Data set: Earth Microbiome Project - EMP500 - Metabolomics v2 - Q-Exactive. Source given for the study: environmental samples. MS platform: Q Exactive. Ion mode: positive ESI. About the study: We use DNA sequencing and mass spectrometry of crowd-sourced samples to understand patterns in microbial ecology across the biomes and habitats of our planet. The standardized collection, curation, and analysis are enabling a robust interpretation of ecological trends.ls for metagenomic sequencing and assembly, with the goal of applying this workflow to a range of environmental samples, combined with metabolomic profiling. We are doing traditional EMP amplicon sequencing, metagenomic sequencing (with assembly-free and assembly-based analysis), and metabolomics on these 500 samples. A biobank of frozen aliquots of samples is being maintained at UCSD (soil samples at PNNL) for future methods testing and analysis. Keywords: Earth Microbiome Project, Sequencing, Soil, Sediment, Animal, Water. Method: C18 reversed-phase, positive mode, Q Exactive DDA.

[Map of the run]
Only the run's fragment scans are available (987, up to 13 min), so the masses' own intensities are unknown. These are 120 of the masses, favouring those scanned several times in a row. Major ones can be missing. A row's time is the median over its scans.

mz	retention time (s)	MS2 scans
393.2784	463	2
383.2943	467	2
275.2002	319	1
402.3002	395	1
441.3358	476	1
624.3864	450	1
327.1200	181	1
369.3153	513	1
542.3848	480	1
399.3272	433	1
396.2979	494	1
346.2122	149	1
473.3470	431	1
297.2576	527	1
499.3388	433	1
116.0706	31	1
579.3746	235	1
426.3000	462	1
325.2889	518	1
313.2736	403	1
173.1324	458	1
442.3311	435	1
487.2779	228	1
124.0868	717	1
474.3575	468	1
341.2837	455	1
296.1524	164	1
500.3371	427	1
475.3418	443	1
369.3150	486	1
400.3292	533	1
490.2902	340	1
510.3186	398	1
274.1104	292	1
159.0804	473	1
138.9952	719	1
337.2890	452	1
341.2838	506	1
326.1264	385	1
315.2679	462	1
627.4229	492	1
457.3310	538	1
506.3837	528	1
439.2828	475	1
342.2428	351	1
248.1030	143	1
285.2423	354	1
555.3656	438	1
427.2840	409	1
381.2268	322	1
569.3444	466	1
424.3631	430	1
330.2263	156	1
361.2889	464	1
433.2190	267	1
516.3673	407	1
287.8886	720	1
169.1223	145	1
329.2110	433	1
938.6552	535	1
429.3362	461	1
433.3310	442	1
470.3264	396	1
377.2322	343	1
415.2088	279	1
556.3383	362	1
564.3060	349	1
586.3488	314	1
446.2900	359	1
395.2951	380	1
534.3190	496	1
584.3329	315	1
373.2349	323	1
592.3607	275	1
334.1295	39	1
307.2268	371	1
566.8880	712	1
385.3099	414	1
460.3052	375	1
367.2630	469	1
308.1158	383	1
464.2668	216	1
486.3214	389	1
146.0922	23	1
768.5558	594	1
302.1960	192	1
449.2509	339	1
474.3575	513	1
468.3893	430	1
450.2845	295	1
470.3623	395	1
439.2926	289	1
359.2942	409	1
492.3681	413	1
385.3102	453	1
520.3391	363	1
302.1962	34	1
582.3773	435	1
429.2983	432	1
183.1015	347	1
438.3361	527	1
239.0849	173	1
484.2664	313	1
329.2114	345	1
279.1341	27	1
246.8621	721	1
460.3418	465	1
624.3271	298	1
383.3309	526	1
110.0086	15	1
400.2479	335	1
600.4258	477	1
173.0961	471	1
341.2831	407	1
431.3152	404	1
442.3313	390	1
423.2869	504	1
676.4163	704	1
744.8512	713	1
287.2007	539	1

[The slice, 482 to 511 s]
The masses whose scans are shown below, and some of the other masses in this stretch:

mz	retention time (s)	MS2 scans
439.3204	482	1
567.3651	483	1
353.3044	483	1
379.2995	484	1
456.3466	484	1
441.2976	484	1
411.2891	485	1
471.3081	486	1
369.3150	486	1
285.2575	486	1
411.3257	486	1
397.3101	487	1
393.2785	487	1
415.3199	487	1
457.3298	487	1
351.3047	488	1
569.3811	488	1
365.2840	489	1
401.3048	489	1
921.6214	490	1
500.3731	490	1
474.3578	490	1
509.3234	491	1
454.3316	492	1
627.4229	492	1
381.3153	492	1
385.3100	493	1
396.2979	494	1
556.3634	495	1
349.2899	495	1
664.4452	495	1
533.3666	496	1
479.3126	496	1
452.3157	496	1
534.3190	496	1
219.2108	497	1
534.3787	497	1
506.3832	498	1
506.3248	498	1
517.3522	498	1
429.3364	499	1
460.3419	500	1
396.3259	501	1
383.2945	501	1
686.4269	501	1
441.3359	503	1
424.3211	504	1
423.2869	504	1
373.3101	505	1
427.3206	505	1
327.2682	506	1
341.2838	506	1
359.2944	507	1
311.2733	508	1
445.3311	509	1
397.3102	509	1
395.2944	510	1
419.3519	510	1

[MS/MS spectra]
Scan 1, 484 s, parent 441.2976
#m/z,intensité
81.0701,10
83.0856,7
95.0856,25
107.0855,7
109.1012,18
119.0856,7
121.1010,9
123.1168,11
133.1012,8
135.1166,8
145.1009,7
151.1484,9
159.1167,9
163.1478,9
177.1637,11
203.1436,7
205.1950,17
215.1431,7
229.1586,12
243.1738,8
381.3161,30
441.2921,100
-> Low-mass fragments fit 163.1478 C12H19+, 159.1167 C12H15+, 151.1484 C11H19+, 145.1009 C11H13+, 119.0856 C9H11+, 109.1012 C8H13+, 107.0855 C8H11+, 95.0856 C7H11+, 83.0856 C6H11+, 81.0701 C6H9+. Formula: undetermined. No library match.

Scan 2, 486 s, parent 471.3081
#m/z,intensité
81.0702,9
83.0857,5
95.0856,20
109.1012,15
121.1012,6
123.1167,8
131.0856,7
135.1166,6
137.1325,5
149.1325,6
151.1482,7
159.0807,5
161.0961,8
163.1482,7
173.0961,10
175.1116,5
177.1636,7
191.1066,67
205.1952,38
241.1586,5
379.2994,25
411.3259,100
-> Best ion formula, uncertain: C27H44NaO5+. This ion alone may not settle the call. (p = 0.67).
Peak formulas, by exact mass:
- 81.0702: C6H9+
- 83.0857: C6H11+
- 95.0856: C7H11+
- 109.1012: C8H13+
- 131.0856: C10H11+
- 137.1325: C10H17+
- 149.1325: C11H17+
- 151.1482: C11H19+
- 159.0807: C11H11O+
- 161.0961: C11H13O+
- 163.1482: C12H19+
- 173.0961: C12H13O+
- 175.1116: C12H15O+
- 177.1636: C13H21+
- 191.1066: C12H15O2+
- 205.1952: C15H25+
- 241.1586: C17H21O+
- 379.2994: C27H39O+

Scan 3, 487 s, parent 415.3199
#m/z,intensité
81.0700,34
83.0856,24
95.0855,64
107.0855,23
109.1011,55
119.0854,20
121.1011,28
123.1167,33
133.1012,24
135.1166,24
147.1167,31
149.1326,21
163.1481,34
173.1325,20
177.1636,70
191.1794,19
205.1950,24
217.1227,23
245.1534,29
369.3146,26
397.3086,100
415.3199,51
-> The ion is C27H43O3+. (p = 1.00).
Peak formulas, by exact mass:
- 81.0700: C6H9+
- 83.0856: C6H11+
- 95.0855: C7H11+
- 107.0855: C8H11+
- 109.1011: C8H13+
- 119.0854: C9H11+
- 147.1167: C11H15+
- 149.1326: C11H17+
- 163.1481: C12H19+
- 173.1325: C13H17+
- 177.1636: C13H21+
- 191.1794: C14H23+
- 205.1950: C15H25+
- 217.1227: C14H17O2+ loss of C13H26O
- 245.1534: C16H21O2+ loss of C11H22O
- 369.3146: C26H41O+ loss of CH2O2
- 415.3199: precursor

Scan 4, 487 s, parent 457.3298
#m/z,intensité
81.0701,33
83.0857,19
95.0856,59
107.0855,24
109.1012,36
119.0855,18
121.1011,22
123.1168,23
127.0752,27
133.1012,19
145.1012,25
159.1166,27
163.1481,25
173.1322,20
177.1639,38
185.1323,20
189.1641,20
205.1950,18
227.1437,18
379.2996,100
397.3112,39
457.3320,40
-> Low-mass fragments fit 173.1322 C13H17+, 163.1481 C12H19+, 159.1166 C12H15+, 145.1012 C11H13+, 127.0752 C7H11O2+, 119.0855 C9H11+, 109.1012 C8H13+, 107.0855 C8H11+, 95.0856 C7H11+, 83.0857 C6H11+, 81.0701 C6H9+. Formula: undetermined. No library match.

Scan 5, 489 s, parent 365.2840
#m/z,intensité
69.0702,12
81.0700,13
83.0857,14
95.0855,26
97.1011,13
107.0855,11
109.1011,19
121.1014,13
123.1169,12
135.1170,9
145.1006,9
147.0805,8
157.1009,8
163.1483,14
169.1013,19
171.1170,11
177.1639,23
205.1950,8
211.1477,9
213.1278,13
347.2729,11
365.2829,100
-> The ion is C26H37O+. (p = 0.98).
Peak formulas, by exact mass:
- 69.0702: C5H9+
- 81.0700: C6H9+
- 83.0857: C6H11+
- 95.0855: C7H11+
- 97.1011: C7H13+
- 107.0855: C8H11+
- 109.1011: C8H13+
- 145.1006: C11H13+
- 147.0805: C10H11O+
- 157.1009: C12H13+
- 163.1483: C12H19+
- 169.1013: C13H13+ loss of C13H24O
- 171.1170: C13H15+ loss of C13H22O
- 177.1639: C13H21+ loss of C13H16O
- 205.1950: C15H25+ loss of C11H12O
- 211.1477: C16H19+ loss of C10H18O
- 213.1278: C15H17O+ loss of C11H20
- 347.2729: C26H35+ loss of H2O
- 365.2829: precursor

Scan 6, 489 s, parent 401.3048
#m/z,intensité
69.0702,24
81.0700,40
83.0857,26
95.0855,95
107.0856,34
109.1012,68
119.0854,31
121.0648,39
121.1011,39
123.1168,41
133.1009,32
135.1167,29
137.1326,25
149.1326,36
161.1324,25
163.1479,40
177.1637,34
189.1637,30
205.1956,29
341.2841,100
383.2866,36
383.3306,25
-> The ion is C26H41O3+. (p = 1.00).
Peak formulas, by exact mass:
- 69.0702: C5H9+
- 81.0700: C6H9+
- 83.0857: C6H11+
- 95.0855: C7H11+
- 107.0856: C8H11+
- 109.1012: C8H13+
- 119.0854: C9H11+
- 121.0648: C8H9O+
- 137.1326: C10H17+
- 149.1326: C11H17+
- 161.1324: C12H17+
- 163.1479: C12H19+
- 177.1637: C13H21+
- 189.1637: C14H21+
- 205.1956: C15H25+ loss of C11H16O3
- 341.2841: C24H37O+ loss of C2H4O2

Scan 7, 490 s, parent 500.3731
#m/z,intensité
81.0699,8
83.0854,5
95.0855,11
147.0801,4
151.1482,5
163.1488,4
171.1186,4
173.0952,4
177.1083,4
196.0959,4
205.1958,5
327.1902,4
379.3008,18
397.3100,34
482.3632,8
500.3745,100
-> Best ion formula, uncertain: C31H50NO4+. (p = 0.89).
Peak formulas, by exact mass:
- 81.0699: C6H9+
- 83.0854: C6H11+
- 95.0855: C7H11+
- 147.0801: C10H11O+
- 151.1482: C11H19+
- 163.1488: C12H19+
- 173.0952: C12H13O+
- 196.0959: C10H14NO3+
- 205.1958: C15H25+
- 397.3100: C27H41O2+ loss of C4H9NO2
- 482.3632: C31H48NO3+ loss of H2O
- 500.3745: precursor

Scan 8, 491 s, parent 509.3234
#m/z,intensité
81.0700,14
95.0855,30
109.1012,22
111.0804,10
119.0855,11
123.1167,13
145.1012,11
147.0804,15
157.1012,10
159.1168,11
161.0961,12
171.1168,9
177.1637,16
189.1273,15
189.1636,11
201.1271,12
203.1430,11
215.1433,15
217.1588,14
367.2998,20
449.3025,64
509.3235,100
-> Likely formula C30H46O5 ([M+Na]+, ion C30H46NaO5+). (p = 0.98).
Peak formulas, by exact mass:
- 81.0700: C6H9+
- 95.0855: C7H11+
- 109.1012: C8H13+
- 111.0804: C7H11O+
- 119.0855: C9H11+
- 145.1012: C11H13+
- 147.0804: C10H11O+
- 157.1012: C12H13+
- 159.1168: C12H15+
- 161.0961: C11H13O+
- 171.1168: C13H15+
- 177.1637: C13H21+
- 189.1273: C13H17O+
- 189.1636: C14H21+
- 201.1271: C14H17O+
- 203.1430: C14H19O+
- 215.1433: C15H19O+
- 217.1588: C15H21O+
- 367.2998: C26H39O+ loss of C4H7NaO4
- 449.3025: C28H42NaO3+ loss of C2H4O2
- 509.3235: precursor

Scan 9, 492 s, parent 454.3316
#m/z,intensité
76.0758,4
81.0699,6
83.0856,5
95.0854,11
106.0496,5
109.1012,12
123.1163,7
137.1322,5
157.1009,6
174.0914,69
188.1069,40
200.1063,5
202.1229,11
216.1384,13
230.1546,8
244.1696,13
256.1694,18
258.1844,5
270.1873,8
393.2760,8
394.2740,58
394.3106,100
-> The ion is C29H44NO3+. (p = 0.96).
Peak formulas, by exact mass:
- 76.0758: C3H10NO+
- 81.0699: C6H9+
- 83.0856: C6H11+
- 95.0854: C7H11+
- 106.0496: C3H8NO3+
- 109.1012: C8H13+
- 137.1322: C10H17+
- 157.1009: C12H13+
- 174.0914: C11H12NO+
- 188.1069: C12H14NO+
- 200.1063: C13H14NO+
- 202.1229: C13H16NO+
- 216.1384: C14H18NO+
- 230.1546: C15H20NO+
- 244.1696: C16H22NO+
- 256.1694: C17H22NO+ loss of C12H22O2
- 258.1844: C17H24NO+ loss of C12H20O2
- 394.2740: C26H36NO2+ loss of C3H8O
- 394.3106: C27H40NO+ loss of C2H4O2

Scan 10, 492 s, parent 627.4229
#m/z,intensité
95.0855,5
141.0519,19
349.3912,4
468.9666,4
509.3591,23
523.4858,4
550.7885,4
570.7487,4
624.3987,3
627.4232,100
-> Likely formula C36H60O7 ([M+Na]+, ion C36H60NaO7+). (p = 0.95).
Peak formulas, by exact mass:
- 95.0855: C7H11+
- 141.0519: C5H10NaO3+
- 509.3591: C31H50NaO4+ loss of C5H10O3
- 627.4232: precursor

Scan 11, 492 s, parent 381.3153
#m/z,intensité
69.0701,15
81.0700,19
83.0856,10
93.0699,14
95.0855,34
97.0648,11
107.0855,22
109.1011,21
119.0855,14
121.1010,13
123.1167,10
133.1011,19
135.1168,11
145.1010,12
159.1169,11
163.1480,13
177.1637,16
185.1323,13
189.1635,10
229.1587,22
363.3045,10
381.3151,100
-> The ion is C27H41O+. (p = 0.96).
Peak formulas, by exact mass:
- 69.0701: C5H9+
- 81.0700: C6H9+
- 83.0856: C6H11+
- 93.0699: C7H9+
- 95.0855: C7H11+
- 97.0648: C6H9O+
- 107.0855: C8H11+
- 109.1011: C8H13+
- 119.0855: C9H11+
- 145.1010: C11H13+
- 159.1169: C12H15+
- 163.1480: C12H19+
- 177.1637: C13H21+
- 185.1323: C14H17+ loss of C13H24O
- 189.1635: C14H21+ loss of C13H20O
- 229.1587: C16H21O+ loss of C11H20
- 363.3045: C27H39+ loss of H2O
- 381.3151: precursor

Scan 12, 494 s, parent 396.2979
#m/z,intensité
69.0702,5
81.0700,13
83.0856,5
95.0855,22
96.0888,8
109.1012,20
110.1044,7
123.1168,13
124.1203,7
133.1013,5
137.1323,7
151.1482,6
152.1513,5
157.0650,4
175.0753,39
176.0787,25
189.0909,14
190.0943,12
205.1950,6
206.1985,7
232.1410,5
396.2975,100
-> Low-mass fragments fit 151.1482 C11H19+, 137.1323 C10H17+, 109.1012 C8H13+, 95.0855 C7H11+, 83.0856 C6H11+, 81.0700 C6H9+, 69.0702 C5H9+. Formula: undetermined. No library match.

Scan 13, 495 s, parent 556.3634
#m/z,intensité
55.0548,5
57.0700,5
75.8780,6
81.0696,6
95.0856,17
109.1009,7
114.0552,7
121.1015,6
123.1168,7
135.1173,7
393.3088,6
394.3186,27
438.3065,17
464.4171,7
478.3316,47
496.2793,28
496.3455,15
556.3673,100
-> Low-mass fragments fit 114.0552 C5H8NO2+, 109.1009 C8H13+, 95.0856 C7H11+, 81.0696 C6H9+, 57.0700 C4H9+. Formula: undetermined. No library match.

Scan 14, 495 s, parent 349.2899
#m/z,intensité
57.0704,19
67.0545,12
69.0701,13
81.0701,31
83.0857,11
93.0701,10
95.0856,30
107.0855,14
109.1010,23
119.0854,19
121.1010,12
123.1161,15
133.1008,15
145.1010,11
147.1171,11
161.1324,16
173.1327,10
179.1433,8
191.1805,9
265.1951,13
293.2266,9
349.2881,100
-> Neutral losses: C4H8 to 293.2266. Low-mass fragments fit 173.1327 C13H17+, 161.1324 C12H17+, 147.1171 C11H15+, 145.1010 C11H13+, 119.0854 C9H11+, 109.1010 C8H13+, 107.0855 C8H11+, 95.0856 C7H11+, 93.0701 C7H9+, 83.0857 C6H11+, 81.0701 C6H9+, 69.0701 C5H9+, 67.0545 C5H7+. Formula candidates: C26H37+, score 0.37. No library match.

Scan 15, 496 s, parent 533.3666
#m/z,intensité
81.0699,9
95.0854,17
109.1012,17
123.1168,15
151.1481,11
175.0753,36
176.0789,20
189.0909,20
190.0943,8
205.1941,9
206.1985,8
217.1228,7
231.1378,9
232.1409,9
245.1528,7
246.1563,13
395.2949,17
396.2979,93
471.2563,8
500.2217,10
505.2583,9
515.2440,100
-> Low-mass fragments fit 151.1481 C11H19+, 109.1012 C8H13+, 95.0854 C7H11+, 81.0699 C6H9+. Formula: undetermined. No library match.

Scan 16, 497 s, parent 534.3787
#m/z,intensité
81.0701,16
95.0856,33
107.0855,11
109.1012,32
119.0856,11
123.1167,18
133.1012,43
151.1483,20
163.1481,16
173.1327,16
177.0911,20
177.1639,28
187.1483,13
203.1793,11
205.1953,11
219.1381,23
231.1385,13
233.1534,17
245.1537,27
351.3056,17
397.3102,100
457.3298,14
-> Likely formula C31H48O6 ([M+NH4]+, ion C31H52NO6+). (p = 0.99).
Peak formulas, by exact mass:
- 81.0701: C6H9+
- 95.0856: C7H11+
- 107.0855: C8H11+
- 109.1012: C8H13+
- 119.0856: C9H11+
- 151.1483: C11H19+
- 163.1481: C12H19+
- 173.1327: C13H17+
- 177.0911: C11H13O2+
- 177.1639: C13H21+
- 187.1483: C14H19+
- 203.1793: C15H23+
- 205.1953: C15H25+
- 219.1381: C14H19O2+
- 231.1385: C15H19O2+
- 233.1534: C15H21O2+
- 245.1537: C16H21O2+
- 351.3056: C26H39+ loss of C5H13NO6
- 397.3102: C27H41O2+ loss of C4H11NO4
- 457.3298: C29H45O4+ loss of C2H7NO2

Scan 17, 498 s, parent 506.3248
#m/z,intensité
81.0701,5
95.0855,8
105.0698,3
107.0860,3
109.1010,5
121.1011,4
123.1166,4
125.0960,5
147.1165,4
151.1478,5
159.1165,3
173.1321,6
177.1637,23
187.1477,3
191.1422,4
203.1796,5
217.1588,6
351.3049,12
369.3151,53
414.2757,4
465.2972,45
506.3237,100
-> Low-mass fragments fit 173.1321 C13H17+, 159.1165 C12H15+, 151.1478 C11H19+, 147.1165 C11H15+, 125.0960 C8H13O+, 109.1010 C8H13+, 105.0698 C8H9+, 95.0855 C7H11+, 81.0701 C6H9+. Formula candidates: C25H49NO7P+, score 0.22. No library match.

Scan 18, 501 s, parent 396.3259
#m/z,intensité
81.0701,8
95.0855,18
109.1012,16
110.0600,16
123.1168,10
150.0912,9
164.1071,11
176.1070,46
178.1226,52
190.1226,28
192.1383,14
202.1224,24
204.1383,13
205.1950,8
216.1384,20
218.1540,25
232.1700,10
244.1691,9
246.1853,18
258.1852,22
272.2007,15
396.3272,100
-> Best ion formula, uncertain: C27H42NO+. (p = 0.89).
Structure candidates for C27H41NO [M+H]+, most likely first:
- CC(C)=CCCC(C)=CCCC(C)=CCCC1(C)CCc2cc(N)cc(C)c2O1, p=15%
- C=CC(=CC(=CCCC1(C(=C)c2[nH]c(C)c(O)c2C)CC1)C(C)(C)C)C(C)(C)C, p=4%
- something else, p=81%
Peak formulas, by exact mass:
- 81.0701: C6H9+
- 95.0855: C7H11+
- 109.1012: C8H13+
- 110.0600: C6H8NO+
- 150.0912: C9H12NO+
- 164.1071: C10H14NO+
- 176.1070: C11H14NO+
- 178.1226: C11H16NO+
- 190.1226: C12H16NO+
- 192.1383: C12H18NO+
- 202.1224: C13H16NO+ loss of C14H26
- 204.1383: C13H18NO+ loss of C14H24
- 205.1950: C15H25+ loss of C12H17NO
- 216.1384: C14H18NO+ loss of C13H24
- 218.1540: C14H20NO+ loss of C13H22
- 232.1700: C15H22NO+ loss of C12H20
- 244.1691: C16H22NO+ loss of C11H20
- 246.1853: C16H24NO+ loss of C11H18
- 258.1852: C17H24NO+ loss of C10H18
- 272.2007: C18H26NO+ loss of C9H16
- 396.3272: precursor

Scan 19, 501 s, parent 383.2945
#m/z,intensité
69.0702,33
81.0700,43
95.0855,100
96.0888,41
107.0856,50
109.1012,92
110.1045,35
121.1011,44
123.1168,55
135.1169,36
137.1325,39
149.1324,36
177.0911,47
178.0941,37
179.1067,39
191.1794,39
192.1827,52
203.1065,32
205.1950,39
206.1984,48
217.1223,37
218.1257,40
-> Best ion formula, uncertain: C26H39O2+. (p = 0.65).
Peak formulas, by exact mass:
- 69.0702: C5H9+
- 81.0700: C6H9+
- 95.0855: C7H11+
- 107.0856: C8H11+
- 109.1012: C8H13+
- 137.1325: C10H17+
- 149.1324: C11H17+
- 177.0911: C11H13O2+
- 179.1067: C11H15O2+
- 191.1794: C14H23+ loss of C12H16O2
- 203.1065: C13H15O2+ loss of C13H24
- 205.1950: C15H25+ loss of C11H14O2
- 217.1223: C14H17O2+ loss of C12H22

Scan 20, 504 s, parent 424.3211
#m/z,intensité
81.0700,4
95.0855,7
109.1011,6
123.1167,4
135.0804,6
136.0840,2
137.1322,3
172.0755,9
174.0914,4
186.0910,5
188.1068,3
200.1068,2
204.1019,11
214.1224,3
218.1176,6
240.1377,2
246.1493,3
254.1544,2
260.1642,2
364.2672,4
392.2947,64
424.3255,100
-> Neutral losses: CH4O to 392.2947. Formula candidates: C28H42NO2+, score 0.89. Assuming C28H42NO2+: peaks explained: 392.2947 C27H38NO+, 246.1493 C15H20NO2+, 218.1176 C13H16NO2+, 214.1224 C14H16NO+, 204.1019 C12H14NO2+, 188.1068 C12H14NO+, 186.0910 C12H12NO+, 174.0914 C11H12NO+, 172.0755 C11H10NO+, 137.1322 C10H17+, 135.0804 C9H11O+, 109.1011 C8H13+, 95.0855 C7H11+, 81.0700 C6H9+. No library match.

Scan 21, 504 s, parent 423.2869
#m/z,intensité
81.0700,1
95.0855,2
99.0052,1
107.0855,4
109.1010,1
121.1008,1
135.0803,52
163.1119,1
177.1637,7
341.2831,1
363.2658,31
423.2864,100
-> Best ion formula, uncertain: C26H40NaO3+. (p = 0.65).
Structure candidates for C26H40O3 [M+Na]+, most likely first:
- Hyrtial, CC(=O)OC1CC2C3(C)CCCC(C)(C)C3CCC2(C)C2CC=C(C=O)CC12C, p=37%
- CC=C1C(=O)C2C(CCC3(C)C(C(C)C)CCC23)C2(C)CCC(OC(C)=O)CC12, p=5%
- something else, p=58%
Peak formulas, by exact mass:
- 107.0855: C8H11+
- 135.0803: C9H11O+
- 177.1637: C13H21+
- 363.2658: C24H36NaO+ loss of C2H4O2
- 423.2864: precursor

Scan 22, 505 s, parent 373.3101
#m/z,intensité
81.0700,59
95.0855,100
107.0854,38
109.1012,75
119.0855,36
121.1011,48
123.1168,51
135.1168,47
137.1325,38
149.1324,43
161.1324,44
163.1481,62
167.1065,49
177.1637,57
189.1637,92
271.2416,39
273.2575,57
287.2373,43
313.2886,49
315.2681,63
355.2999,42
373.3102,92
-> The ion is C25H41O2+. (p = 0.99).
Peak formulas, by exact mass:
- 81.0700: C6H9+
- 95.0855: C7H11+
- 107.0854: C8H11+
- 109.1012: C8H13+
- 119.0855: C9H11+
- 137.1325: C10H17+
- 149.1324: C11H17+
- 161.1324: C12H17+
- 163.1481: C12H19+
- 167.1065: C10H15O2+
- 177.1637: C13H21+ loss of C12H20O2
- 189.1637: C14H21+ loss of C11H20O2
- 271.2416: C20H31+ loss of C5H10O2
- 273.2575: C20H33+ loss of C5H8O2
- 287.2373: C20H31O+ loss of C5H10O
- 313.2886: C23H37+ loss of C2H4O2
- 315.2681: C22H35O+ loss of C3H6O
- 355.2999: C25H39O+ loss of H2O
- 373.3102: precursor

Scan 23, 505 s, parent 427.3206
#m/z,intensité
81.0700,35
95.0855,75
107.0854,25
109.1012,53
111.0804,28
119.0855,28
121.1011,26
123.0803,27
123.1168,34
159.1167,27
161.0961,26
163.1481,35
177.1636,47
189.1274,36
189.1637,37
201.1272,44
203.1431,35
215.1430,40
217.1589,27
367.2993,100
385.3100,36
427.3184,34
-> The ion is C28H43O3+. (p = 0.99).
Peak formulas, by exact mass:
- 81.0700: C6H9+
- 95.0855: C7H11+
- 107.0854: C8H11+
- 109.1012: C8H13+
- 111.0804: C7H11O+
- 119.0855: C9H11+
- 123.0803: C8H11O+
- 159.1167: C12H15+
- 161.0961: C11H13O+
- 163.1481: C12H19+
- 177.1636: C13H21+
- 189.1274: C13H17O+
- 189.1637: C14H21+
- 201.1272: C14H17O+
- 203.1431: C14H19O+
- 215.1430: C15H19O+
- 217.1589: C15H21O+
- 367.2993: C26H39O+ loss of C2H4O2
- 385.3100: C26H41O2+ loss of C2H2O
- 427.3184: precursor

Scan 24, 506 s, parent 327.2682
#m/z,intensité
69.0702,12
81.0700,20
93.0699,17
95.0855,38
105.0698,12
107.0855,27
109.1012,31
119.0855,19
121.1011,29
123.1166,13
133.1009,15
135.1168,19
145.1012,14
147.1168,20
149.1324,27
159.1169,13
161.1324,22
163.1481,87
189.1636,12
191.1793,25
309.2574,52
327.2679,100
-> The ion is C23H35O+. (p = 0.99).
Peak formulas, by exact mass:
- 69.0702: C5H9+
- 81.0700: C6H9+
- 93.0699: C7H9+
- 95.0855: C7H11+
- 105.0698: C8H9+
- 107.0855: C8H11+
- 109.1012: C8H13+
- 119.0855: C9H11+
- 145.1012: C11H13+ loss of C12H22O
- 147.1168: C11H15+ loss of C12H20O
- 149.1324: C11H17+ loss of C12H18O
- 159.1169: C12H15+ loss of C11H20O
- 161.1324: C12H17+ loss of C11H18O
- 163.1481: C12H19+ loss of C11H16O
- 189.1636: C14H21+ loss of C9H14O
- 191.1793: C14H23+ loss of C9H12O
- 309.2574: C23H33+ loss of H2O
- 327.2679: precursor

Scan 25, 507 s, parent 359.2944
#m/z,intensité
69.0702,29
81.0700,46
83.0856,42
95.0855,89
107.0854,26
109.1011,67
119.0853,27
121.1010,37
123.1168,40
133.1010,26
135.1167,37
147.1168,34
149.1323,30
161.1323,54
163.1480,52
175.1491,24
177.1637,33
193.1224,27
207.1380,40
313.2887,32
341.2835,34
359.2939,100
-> The ion is C24H39O2+. (p = 1.00).
Peak formulas, by exact mass:
- 69.0702: C5H9+
- 81.0700: C6H9+
- 83.0856: C6H11+
- 95.0855: C7H11+
- 107.0854: C8H11+
- 109.1011: C8H13+
- 119.0853: C9H11+
- 147.1168: C11H15+
- 149.1323: C11H17+
- 161.1323: C12H17+ loss of C12H22O2
- 163.1480: C12H19+ loss of C12H20O2
- 175.1491: C13H19+ loss of C11H20O2
- 177.1637: C13H21+ loss of C11H18O2
- 193.1224: C12H17O2+ loss of C12H22
- 207.1380: C13H19O2+ loss of C11H20
- 313.2887: C23H37+ loss of CH2O2
- 341.2835: C24H37O+ loss of H2O
- 359.2939: precursor

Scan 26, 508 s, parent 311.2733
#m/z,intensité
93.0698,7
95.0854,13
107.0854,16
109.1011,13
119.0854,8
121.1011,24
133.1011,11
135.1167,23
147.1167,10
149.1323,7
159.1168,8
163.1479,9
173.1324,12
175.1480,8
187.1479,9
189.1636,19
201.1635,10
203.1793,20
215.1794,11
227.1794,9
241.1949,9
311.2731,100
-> Best ion formula, uncertain: C23H35+. (p = 0.68).
Peak formulas, by exact mass:
- 93.0698: C7H9+
- 95.0854: C7H11+
- 107.0854: C8H11+
- 109.1011: C8H13+
- 119.0854: C9H11+ loss of C14H24
- 147.1167: C11H15+ loss of C12H20
- 149.1323: C11H17+ loss of C12H18
- 159.1168: C12H15+ loss of C11H20
- 163.1479: C12H19+ loss of C11H16
- 173.1324: C13H17+ loss of C10H18
- 175.1480: C13H19+ loss of C10H16
- 187.1479: C14H19+ loss of C9H16
- 189.1636: C14H21+ loss of C9H14
- 201.1635: C15H21+ loss of C8H14
- 203.1793: C15H23+ loss of C8H12
- 215.1794: C16H23+ loss of C7H12
- 227.1794: C17H23+ loss of C6H12
- 241.1949: C18H25+ loss of C5H10
- 311.2731: precursor

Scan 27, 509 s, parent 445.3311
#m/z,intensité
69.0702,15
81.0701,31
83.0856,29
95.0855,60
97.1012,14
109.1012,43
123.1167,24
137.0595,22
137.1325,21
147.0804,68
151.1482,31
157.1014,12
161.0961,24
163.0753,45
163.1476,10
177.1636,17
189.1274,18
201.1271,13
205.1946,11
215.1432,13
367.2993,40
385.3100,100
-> The ion is C28H45O4+. (p = 1.00).
Peak formulas, by exact mass:
- 69.0702: C5H9+
- 81.0701: C6H9+
- 83.0856: C6H11+
- 95.0855: C7H11+
- 97.1012: C7H13+
- 109.1012: C8H13+
- 137.0595: C8H9O2+
- 137.1325: C10H17+
- 147.0804: C10H11O+
- 151.1482: C11H19+
- 157.1014: C12H13+
- 161.0961: C11H13O+
- 163.0753: C10H11O2+
- 163.1476: C12H19+
- 177.1636: C13H21+
- 189.1274: C13H17O+
- 201.1271: C14H17O+
- 205.1946: C15H25+
- 215.1432: C15H19O+
- 367.2993: C26H39O+ loss of C2H6O3
- 385.3100: C26H41O2+ loss of C2H4O2

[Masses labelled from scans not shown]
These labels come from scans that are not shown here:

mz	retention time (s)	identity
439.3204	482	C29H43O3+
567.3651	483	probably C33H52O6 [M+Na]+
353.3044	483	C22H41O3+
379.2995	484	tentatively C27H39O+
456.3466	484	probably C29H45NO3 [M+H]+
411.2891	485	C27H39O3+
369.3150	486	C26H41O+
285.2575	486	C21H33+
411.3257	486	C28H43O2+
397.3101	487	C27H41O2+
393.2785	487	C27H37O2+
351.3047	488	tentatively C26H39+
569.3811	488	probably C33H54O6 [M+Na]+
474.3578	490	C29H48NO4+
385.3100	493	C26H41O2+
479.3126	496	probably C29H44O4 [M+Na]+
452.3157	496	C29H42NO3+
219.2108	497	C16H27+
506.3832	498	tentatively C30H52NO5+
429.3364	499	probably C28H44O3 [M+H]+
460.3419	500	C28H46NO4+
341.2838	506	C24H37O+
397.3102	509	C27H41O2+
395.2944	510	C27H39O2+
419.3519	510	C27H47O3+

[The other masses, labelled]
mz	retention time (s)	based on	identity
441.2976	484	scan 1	unassigned
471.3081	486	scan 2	tentatively C27H44NaO5+
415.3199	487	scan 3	C27H43O3+
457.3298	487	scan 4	unassigned
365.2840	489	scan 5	C26H37O+
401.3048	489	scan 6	C26H41O3+
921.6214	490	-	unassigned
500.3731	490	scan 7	tentatively C31H50NO4+
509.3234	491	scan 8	probably C30H46O5 [M+Na]+
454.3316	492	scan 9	C29H44NO3+
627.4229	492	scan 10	probably C36H60O7 [M+Na]+
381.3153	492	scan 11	C27H41O+
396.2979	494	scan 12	unassigned
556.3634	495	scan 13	unassigned
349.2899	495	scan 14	unassigned
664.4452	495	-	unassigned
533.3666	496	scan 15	unassigned
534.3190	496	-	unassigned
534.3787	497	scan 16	probably C31H48O6 [M+NH4]+
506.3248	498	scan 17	unassigned
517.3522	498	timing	probably [M+H]+ of the molecule that gives 534.3787 (C31H48O6)
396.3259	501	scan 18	tentatively C27H42NO+
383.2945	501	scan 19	tentatively C26H39O2+
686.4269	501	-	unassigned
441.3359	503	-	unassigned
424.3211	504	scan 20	unassigned
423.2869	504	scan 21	tentatively C26H40NaO3+
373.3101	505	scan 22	C25H41O2+
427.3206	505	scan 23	C28H43O3+
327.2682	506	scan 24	C23H35O+
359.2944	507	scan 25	C24H39O2+
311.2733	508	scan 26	tentatively C23H35+
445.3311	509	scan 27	C28H45O4+

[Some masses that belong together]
- At 497 s, 2 masses probably come from one molecule, C31H48O6: 534.3787 [M+NH4]+ and 517.3522 [M+H]+.